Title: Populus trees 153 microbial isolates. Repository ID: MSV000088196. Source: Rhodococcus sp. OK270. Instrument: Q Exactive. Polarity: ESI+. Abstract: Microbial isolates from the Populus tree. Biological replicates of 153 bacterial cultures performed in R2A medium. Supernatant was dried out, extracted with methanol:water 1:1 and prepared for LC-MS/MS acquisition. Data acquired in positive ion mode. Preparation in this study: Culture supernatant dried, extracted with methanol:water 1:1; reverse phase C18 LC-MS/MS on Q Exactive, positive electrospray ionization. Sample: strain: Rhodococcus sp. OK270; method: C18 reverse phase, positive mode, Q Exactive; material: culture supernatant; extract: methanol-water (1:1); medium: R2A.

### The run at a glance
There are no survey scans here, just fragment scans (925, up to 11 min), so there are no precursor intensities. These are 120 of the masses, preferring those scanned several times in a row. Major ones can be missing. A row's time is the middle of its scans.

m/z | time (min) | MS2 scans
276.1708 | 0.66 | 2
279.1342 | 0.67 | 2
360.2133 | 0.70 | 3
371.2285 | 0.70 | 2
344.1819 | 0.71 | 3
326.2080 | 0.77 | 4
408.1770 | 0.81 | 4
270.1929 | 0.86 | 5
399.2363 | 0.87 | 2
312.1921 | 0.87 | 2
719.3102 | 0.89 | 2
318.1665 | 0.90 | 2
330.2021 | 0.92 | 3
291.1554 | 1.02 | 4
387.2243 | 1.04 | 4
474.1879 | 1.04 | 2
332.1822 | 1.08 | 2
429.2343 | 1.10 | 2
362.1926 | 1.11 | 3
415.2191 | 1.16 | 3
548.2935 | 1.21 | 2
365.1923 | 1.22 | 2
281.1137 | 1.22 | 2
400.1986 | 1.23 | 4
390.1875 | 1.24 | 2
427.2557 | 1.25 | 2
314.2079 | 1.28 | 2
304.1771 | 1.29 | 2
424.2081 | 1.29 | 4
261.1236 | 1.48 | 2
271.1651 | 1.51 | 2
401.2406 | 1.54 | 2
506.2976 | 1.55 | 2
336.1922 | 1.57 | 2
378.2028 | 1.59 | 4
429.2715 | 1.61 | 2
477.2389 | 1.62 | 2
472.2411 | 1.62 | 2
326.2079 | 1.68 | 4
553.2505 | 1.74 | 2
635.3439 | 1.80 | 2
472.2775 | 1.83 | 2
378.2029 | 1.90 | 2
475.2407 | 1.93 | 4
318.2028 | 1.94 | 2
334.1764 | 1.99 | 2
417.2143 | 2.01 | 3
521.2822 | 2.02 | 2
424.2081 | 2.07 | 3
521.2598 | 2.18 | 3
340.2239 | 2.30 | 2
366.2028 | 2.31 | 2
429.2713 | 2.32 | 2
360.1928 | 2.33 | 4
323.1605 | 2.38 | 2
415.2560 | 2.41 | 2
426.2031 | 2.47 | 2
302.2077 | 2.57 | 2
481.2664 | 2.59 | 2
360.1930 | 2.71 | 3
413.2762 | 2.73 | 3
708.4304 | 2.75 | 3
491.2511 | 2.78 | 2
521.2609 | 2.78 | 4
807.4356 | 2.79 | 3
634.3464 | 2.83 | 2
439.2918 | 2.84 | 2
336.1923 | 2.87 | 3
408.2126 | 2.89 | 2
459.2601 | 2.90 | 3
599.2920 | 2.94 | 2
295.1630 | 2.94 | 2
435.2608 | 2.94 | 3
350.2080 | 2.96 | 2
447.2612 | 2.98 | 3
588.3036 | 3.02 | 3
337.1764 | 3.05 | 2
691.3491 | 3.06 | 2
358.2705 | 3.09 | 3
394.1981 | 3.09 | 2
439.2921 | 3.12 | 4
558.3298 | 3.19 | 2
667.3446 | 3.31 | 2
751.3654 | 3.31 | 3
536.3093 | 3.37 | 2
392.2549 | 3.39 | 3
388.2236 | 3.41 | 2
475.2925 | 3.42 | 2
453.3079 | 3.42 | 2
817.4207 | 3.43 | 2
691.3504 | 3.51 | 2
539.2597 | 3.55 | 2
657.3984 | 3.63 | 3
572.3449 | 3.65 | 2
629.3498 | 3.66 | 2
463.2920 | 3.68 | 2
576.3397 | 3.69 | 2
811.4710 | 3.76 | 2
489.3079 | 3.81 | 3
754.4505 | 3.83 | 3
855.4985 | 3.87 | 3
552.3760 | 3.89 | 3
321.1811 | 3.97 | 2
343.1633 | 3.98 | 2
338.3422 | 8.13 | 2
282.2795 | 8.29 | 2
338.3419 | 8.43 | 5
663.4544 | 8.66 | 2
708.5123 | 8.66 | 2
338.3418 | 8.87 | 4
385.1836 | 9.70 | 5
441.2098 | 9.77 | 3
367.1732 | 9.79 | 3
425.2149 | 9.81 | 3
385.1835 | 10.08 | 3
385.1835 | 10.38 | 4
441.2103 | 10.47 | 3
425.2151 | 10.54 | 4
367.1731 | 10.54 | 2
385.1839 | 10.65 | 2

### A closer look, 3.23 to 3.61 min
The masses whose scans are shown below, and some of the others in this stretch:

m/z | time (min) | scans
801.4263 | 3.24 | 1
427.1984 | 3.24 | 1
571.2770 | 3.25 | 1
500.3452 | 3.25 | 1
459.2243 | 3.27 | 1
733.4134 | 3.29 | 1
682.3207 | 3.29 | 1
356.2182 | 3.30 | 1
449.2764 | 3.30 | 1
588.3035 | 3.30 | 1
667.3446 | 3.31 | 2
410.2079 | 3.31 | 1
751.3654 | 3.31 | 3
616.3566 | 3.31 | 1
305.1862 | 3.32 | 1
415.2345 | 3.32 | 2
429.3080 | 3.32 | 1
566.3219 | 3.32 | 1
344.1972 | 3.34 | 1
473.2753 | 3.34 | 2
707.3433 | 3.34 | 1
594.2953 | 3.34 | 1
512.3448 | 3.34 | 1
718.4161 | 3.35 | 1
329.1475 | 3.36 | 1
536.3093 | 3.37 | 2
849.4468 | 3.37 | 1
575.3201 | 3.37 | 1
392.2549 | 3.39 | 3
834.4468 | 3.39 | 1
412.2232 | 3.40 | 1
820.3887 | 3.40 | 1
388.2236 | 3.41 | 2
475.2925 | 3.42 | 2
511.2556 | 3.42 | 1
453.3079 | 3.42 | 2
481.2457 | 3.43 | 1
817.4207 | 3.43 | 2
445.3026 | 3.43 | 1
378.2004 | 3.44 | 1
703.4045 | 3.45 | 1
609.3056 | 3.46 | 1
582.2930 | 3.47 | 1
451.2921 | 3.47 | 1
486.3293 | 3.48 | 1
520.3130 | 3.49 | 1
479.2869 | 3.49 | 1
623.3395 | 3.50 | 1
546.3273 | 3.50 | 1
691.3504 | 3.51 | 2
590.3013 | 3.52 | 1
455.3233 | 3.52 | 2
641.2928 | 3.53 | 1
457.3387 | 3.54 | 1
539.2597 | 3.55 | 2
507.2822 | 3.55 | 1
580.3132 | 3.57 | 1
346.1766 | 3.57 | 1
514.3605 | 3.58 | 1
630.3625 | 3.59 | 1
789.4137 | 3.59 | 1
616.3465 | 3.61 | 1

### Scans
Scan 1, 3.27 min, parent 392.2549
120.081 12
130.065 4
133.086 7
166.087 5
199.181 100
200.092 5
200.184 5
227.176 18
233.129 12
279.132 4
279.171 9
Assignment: [M+H]+ of C21H33N3O4; a weak lead is Leu-Ile-Phe, CCC(C)C(NC(=O)C(N)CC(C)C)C(=O)NC(Cc1ccccc1)C(=O)O or something close to it.

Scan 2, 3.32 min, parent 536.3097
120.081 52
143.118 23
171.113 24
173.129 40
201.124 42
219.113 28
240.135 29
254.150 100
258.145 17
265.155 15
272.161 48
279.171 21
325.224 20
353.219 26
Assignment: Ion formula probably C26H42N5O7+. A better scan would help confirm this.

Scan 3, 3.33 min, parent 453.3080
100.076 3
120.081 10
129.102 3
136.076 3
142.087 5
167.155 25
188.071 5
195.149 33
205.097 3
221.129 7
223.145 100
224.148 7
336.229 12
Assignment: C23H41N4O5+; most likely C23H40N4O5 as [M+H]+. No structure assigned.

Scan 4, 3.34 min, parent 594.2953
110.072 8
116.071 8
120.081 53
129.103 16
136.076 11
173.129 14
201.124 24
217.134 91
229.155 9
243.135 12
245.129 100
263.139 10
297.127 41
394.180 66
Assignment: Ion formula probably C28H44N5O7S+.
Ranked candidates for C28H43N5O7S [M+H]+: CCC(C)C(NC(=O)C(N)CCSC)C(=O)NC(CO)C(=O)NC(Cc1ccccc1)C(=O)N1CCCC1C(=O)O (in silico): 9%; CCC(C)C(NC(=O)C(Cc1ccccc1)NC(=O)C1CCCN1C(=O)C(CCSC)NC(=O)C(N)CO)C(=O)O (in silico): 3%; something else: 88%

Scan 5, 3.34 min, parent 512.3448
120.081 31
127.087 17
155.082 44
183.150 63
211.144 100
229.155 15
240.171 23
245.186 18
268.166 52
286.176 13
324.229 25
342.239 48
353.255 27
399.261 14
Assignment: Ion formula probably C25H46N5O6+.

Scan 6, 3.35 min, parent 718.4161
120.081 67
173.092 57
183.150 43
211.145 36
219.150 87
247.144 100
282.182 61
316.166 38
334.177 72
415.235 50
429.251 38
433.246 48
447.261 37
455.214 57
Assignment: Ion formula probably C40H56N5O7+.

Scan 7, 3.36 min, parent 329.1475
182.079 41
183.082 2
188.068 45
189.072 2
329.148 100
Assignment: C16H22N2NaO4+; most likely C16H22N2O4 as [M+Na]+. No structure assigned. Class: Carboxylic acids and derivatives.
Ranked candidates for C16H22N2O4 [M+Na]+: Acetyl-valyl-phenylalanine, CC(=O)NC(C(=O)NC(Cc1ccccc1)C(=O)O)C(C)C: 28%; something else: 72%

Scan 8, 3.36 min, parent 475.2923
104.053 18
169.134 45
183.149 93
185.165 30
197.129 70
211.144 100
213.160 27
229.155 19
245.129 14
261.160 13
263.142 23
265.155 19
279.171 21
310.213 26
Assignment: Ion formula probably C25H39N4O5+.

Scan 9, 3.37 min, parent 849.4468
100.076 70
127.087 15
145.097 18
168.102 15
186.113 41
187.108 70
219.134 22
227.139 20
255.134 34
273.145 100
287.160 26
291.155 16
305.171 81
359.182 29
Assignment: Ion formula probably C36H74KO19+. This ion alone may not settle the call. Much of the strong signal is not assigned to this ion.

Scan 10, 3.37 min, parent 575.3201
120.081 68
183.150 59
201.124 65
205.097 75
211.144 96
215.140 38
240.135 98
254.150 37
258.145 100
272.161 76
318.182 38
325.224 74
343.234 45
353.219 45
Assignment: Ion formula probably C28H43N6O7+.

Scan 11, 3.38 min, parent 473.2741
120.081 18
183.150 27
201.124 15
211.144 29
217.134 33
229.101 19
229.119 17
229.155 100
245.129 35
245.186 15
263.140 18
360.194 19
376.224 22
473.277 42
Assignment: No confident formula. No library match.

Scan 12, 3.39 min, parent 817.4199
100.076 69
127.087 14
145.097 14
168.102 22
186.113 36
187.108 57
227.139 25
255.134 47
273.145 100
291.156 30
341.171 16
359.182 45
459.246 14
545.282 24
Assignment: By mass alone: 145.097 C6H13N2O2+, 127.087 C6H11N2O+, 100.076 C5H10NO+. No confident formula. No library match.

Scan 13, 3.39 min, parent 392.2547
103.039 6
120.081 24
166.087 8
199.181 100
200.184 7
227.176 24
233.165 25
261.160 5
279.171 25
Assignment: [M+H]+ of C21H33N3O4; a weak lead is Leu-Ile-Phe, CCC(C)C(NC(=O)C(N)CC(C)C)C(=O)NC(Cc1ccccc1)C(=O)O or something close to it. Class: Polypeptides.

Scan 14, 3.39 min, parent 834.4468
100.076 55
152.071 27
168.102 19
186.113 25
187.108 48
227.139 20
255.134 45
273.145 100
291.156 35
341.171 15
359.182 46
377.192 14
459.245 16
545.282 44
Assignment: Ion formula probably C36H64N7O15+. This ion alone may not settle the call.

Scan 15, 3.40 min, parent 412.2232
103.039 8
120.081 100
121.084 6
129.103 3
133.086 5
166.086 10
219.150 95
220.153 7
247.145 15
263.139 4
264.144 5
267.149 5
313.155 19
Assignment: Level 3: related to the [M+H]+ ion of Valylphenylalanine, CC(C)C(N)C(=O)NC(Cc1ccccc1)C(=O)O, with +C9H9NO (+147.0684 Da). Ion C23H30N3O4+, neutral C23H29N3O4. Treat the relationship as a lead only.

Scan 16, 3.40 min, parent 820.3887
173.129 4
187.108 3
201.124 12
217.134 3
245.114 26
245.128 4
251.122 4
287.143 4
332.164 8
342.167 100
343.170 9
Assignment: Ion formula probably C38H58N7O11S+.

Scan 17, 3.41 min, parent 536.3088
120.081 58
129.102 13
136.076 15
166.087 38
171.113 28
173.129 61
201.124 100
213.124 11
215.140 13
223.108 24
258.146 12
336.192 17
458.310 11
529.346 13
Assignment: Ion formula probably C26H42N5O7+.

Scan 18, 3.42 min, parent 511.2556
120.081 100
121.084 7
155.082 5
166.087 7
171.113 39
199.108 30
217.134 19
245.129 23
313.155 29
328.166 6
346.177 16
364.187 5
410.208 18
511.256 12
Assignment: C27H35N4O6+; most likely C27H34N4O6 as [M+H]+. No structure assigned. Class: Polypeptides.
Ranked candidates for C27H34N4O6 [M+H]+: CC(O)C(N)C(=O)N1CCCC1C(=O)NC(Cc1ccccc1)C(=O)NC(Cc1ccccc1)C(=O)O (in silico): 19%; something else: 81%

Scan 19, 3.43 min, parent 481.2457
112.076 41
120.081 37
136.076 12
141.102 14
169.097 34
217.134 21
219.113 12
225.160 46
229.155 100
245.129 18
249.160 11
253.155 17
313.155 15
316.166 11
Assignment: C26H33N4O5+; most likely C26H32N4O5 as [M+H]+. No structure assigned. A better scan would help confirm this.
Ranked candidates for C26H32N4O5 [M+H]+: CC(NC(=O)C1CCCN1)C(=O)NC(Cc1ccccc1)C(=O)NC(Cc1ccccc1)C(=O)O (in silico): 16%; something else: 84%

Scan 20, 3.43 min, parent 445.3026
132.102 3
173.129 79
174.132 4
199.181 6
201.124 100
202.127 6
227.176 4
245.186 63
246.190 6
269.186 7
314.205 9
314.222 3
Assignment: C21H41N4O6+; most likely C21H40N4O6 as [M+H]+. No structure assigned.

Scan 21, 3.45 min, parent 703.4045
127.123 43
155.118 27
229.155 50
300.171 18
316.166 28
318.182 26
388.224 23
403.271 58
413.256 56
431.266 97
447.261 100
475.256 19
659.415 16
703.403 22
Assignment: Precursor loses CO2 to 659.415. By mass alone: 155.118 C8H15N2O+, 127.123 C7H15N2+. No confident formula. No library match.

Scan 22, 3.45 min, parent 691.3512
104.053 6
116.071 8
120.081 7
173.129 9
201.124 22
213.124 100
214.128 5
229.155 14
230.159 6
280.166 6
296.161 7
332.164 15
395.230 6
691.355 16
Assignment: Ion formula probably C33H51N6O8S+.

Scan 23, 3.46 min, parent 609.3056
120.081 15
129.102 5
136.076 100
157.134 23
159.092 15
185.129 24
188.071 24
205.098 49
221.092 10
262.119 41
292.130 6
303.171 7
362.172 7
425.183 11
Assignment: By mass alone: 159.092 C10H11N2+, 157.134 C8H17N2O+. No confident formula. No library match.

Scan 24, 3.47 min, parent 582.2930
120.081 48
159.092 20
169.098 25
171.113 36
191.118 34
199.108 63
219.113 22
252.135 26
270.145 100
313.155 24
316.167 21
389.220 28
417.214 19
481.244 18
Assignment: Ion formula probably C30H40N5O7+.

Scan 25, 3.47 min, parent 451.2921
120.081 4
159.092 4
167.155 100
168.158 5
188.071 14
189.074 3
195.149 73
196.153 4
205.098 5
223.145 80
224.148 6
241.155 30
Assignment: Ion formula probably C23H39N4O5+.

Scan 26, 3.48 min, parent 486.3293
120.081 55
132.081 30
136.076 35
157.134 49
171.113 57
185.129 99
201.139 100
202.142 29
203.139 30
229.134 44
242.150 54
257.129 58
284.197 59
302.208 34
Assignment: Ion formula probably C23H44N5O6+.

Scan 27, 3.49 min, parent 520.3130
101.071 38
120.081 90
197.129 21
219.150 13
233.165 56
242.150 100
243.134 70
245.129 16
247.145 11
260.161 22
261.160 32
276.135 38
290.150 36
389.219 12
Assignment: C26H42N5O6+; most likely C26H41N5O6 as [M+H]+. No structure assigned.

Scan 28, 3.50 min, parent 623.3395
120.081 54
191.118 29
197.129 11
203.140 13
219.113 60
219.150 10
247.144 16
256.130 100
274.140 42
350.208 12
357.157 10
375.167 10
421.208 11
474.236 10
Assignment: Ion formula probably C29H47N6O9+.

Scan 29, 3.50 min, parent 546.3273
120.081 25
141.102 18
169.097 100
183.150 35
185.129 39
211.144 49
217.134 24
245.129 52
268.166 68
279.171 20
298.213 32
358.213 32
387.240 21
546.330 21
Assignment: Ion formula probably C28H44N5O6+. The call may need more than this one scan.

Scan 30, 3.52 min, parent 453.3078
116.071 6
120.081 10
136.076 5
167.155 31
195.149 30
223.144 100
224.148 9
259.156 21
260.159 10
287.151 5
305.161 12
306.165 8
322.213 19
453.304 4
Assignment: Ion formula probably C23H41N4O5+.

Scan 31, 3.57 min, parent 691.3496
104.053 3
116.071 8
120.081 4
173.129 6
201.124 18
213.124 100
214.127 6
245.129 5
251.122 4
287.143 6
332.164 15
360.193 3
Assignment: Ion formula probably C33H51N6O8S+. Class: Polypeptides.

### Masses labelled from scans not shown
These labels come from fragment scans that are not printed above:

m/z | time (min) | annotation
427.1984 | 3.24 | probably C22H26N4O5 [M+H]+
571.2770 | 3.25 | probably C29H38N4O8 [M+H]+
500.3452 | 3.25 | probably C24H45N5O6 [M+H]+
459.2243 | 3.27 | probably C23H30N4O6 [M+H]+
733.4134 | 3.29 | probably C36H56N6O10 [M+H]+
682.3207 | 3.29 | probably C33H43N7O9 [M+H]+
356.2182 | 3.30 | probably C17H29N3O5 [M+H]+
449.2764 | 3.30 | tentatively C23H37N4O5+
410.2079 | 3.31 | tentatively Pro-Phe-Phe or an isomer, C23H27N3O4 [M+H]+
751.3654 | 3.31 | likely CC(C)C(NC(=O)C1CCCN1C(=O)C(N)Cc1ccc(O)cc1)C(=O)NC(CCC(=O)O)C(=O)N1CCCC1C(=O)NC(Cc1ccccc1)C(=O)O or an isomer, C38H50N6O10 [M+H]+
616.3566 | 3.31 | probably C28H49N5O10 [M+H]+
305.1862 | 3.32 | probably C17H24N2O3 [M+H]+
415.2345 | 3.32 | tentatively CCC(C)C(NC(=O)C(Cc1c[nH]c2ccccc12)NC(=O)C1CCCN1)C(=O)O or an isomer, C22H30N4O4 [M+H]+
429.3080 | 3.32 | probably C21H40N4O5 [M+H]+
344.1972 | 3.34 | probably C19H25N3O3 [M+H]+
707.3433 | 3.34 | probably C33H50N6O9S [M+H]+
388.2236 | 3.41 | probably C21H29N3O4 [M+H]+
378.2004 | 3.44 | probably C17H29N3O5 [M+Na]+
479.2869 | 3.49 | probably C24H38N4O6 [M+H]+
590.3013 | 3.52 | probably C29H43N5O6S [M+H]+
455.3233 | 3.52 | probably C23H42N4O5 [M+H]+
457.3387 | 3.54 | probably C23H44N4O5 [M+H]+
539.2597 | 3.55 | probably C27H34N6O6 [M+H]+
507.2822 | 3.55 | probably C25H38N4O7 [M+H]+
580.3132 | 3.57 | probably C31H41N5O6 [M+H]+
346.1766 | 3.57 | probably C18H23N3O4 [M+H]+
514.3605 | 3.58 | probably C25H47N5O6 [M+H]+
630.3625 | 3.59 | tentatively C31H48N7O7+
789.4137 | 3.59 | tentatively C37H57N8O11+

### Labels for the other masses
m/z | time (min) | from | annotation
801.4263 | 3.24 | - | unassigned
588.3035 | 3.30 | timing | probably [M+NH4]+ of the molecule that gives 571.2770 (C29H38N4O8)
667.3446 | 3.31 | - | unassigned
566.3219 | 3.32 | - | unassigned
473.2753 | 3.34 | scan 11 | unassigned
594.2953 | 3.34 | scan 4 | tentatively C28H44N5O7S+
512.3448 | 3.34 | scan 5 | tentatively C25H46N5O6+
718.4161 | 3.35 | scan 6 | tentatively C40H56N5O7+
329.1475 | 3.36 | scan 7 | probably C16H22N2O4 [M+Na]+
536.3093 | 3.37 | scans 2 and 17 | tentatively C26H42N5O7+
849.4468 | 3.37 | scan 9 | tentatively C36H74KO19+ (the spectrum may be mixed)
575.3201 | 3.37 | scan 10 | tentatively C28H43N6O7+
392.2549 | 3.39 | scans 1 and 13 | tentatively Leu-Ile-Phe or an isomer, C21H33N3O4 [M+H]+
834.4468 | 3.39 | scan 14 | tentatively C36H64N7O15+
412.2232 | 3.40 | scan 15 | probably C23H29N3O4 [M+H]+
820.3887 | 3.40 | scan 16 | tentatively C38H58N7O11S+
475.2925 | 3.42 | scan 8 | tentatively C25H39N4O5+
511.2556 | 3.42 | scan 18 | probably C27H34N4O6 [M+H]+
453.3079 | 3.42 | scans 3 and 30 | probably C23H40N4O5 [M+H]+
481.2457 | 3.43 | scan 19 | probably C26H32N4O5 [M+H]+
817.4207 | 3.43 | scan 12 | unassigned
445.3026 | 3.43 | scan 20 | probably C21H40N4O6 [M+H]+
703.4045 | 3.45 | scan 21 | unassigned
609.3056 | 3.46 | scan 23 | unassigned
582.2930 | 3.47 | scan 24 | tentatively C30H40N5O7+
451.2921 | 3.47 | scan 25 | tentatively C23H39N4O5+
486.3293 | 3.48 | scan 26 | tentatively C23H44N5O6+
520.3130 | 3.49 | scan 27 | probably C26H41N5O6 [M+H]+
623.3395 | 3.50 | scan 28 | tentatively C29H47N6O9+
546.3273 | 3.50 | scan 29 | tentatively C28H44N5O6+
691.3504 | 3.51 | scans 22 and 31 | tentatively C33H51N6O8S+
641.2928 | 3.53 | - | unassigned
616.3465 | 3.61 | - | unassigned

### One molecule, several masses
- At 3.25 min, 2 masses probably come from one molecule, C29H38N4O8: 571.2770 [M+H]+ and 588.3035 [M+NH4]+.